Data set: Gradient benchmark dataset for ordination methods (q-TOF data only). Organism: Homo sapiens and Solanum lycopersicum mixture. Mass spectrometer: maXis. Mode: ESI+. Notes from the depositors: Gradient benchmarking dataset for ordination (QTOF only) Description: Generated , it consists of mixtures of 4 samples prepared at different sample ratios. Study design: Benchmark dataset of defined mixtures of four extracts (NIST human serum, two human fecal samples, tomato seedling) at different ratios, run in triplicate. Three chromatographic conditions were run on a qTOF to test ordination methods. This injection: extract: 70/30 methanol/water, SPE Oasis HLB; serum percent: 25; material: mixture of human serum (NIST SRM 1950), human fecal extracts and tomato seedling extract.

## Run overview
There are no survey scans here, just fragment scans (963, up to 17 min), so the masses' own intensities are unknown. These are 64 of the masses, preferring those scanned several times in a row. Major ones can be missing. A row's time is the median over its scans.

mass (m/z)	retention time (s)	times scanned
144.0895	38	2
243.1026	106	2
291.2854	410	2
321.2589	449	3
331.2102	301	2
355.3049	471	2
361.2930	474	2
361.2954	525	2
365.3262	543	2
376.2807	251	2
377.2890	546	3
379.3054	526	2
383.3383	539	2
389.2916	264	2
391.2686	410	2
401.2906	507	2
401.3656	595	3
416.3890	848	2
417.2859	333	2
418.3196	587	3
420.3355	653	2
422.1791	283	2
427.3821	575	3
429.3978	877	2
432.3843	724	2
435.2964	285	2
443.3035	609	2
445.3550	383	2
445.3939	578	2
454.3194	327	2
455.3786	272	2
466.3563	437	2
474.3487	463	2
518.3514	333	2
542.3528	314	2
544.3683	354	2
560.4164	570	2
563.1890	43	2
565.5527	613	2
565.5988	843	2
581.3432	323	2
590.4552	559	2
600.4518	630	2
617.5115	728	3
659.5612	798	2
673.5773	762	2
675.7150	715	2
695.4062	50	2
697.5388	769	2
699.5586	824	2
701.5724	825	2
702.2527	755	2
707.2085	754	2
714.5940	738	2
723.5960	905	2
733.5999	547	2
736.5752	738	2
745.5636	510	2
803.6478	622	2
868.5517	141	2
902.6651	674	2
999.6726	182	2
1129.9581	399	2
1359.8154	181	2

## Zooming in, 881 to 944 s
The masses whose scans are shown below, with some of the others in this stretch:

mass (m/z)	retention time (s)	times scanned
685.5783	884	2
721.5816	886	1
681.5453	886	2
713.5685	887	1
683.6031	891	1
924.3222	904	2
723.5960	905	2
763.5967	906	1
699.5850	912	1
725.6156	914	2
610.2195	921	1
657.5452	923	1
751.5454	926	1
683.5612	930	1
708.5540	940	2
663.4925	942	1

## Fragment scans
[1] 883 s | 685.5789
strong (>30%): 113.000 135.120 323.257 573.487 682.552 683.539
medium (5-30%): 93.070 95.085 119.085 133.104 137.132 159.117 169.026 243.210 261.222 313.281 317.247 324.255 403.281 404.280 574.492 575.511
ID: Best ion formula, uncertain: C44H77O5+. Confidence 0.51.
Assigned peaks:
m/z 575.511 C41H67O+
m/z 573.487 C37H65O4+
m/z 403.281 C25H39O4+
m/z 323.257 C20H35O3+
m/z 317.247 C21H33O2+
m/z 261.222 C18H29O+
m/z 243.210 C18H27+
m/z 159.117 C12H15+
m/z 137.132 C10H17+
m/z 119.085 C9H11+
m/z 95.085 C7H11+
m/z 93.070 C7H9+

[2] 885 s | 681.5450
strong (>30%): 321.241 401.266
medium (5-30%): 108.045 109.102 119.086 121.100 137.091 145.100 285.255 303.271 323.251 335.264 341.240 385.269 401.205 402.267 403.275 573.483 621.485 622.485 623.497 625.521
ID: Best ion formula, uncertain: C44H73O5+. Confidence 0.81.
Assigned peaks:
m/z 625.521 C41H69O4+
m/z 623.497 C41H67O4+
m/z 621.485 C41H65O4+
m/z 573.483 C37H65O4+
m/z 401.266 C25H37O4+
m/z 321.241 C20H33O3+
m/z 303.271 C21H35O+
m/z 285.255 C21H33+
m/z 145.100 C11H13+
m/z 121.100 C9H13+
m/z 119.086 C9H11+
m/z 109.102 C8H13+

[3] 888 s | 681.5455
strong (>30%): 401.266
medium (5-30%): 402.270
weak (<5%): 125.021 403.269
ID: Best ion formula, uncertain: C44H73O5+. A better scan would help confirm this. Confidence 0.79.
Assigned peaks:
m/z 401.266 C25H37O4+
m/z 125.021 C6H5O3+

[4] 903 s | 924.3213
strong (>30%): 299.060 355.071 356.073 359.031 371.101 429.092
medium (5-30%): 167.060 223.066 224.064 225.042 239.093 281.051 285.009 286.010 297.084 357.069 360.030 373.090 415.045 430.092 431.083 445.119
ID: Likely siloxane background ion. Confidence 0.95.

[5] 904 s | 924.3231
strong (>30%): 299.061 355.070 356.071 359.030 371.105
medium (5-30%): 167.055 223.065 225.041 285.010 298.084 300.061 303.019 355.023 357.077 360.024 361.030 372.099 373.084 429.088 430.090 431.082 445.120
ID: Likely siloxane background ion. Confidence 0.95.

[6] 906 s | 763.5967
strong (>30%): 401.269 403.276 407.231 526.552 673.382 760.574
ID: Tentatively the lipid PC 33:1 (C41H80NO8P, [M+NH4]+). Confidence 0.57.

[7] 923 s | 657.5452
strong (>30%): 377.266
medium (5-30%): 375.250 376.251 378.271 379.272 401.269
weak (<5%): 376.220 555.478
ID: Best ion formula, uncertain: C42H73O5+. Another ion of the same compound would help confirm this. Confidence 0.53.
Assigned peaks:
m/z 401.269 C25H37O4+
m/z 377.266 C23H37O4+
m/z 375.250 C23H35O4+

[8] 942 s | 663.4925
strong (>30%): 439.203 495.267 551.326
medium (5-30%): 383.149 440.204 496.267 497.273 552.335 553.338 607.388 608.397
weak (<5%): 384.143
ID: The ion is C36H68N2NaO7+. Another ion of the same compound would help confirm this. Much of the strong signal is not assigned to this ion.

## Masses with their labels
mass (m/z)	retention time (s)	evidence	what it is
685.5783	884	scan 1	tentatively C44H77O5+
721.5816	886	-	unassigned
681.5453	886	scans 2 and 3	tentatively C44H73O5+
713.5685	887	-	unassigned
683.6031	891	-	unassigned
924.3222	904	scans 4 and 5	probably a siloxane background ion
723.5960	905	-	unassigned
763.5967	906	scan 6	tentatively PC 33:1, C41H80NO8P [M+NH4]+
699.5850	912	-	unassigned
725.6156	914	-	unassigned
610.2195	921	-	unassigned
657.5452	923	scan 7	tentatively C42H73O5+
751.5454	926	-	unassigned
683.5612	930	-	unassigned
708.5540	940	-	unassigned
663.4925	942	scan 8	probably C36H68N2NaO7+ (the spectrum may be mixed)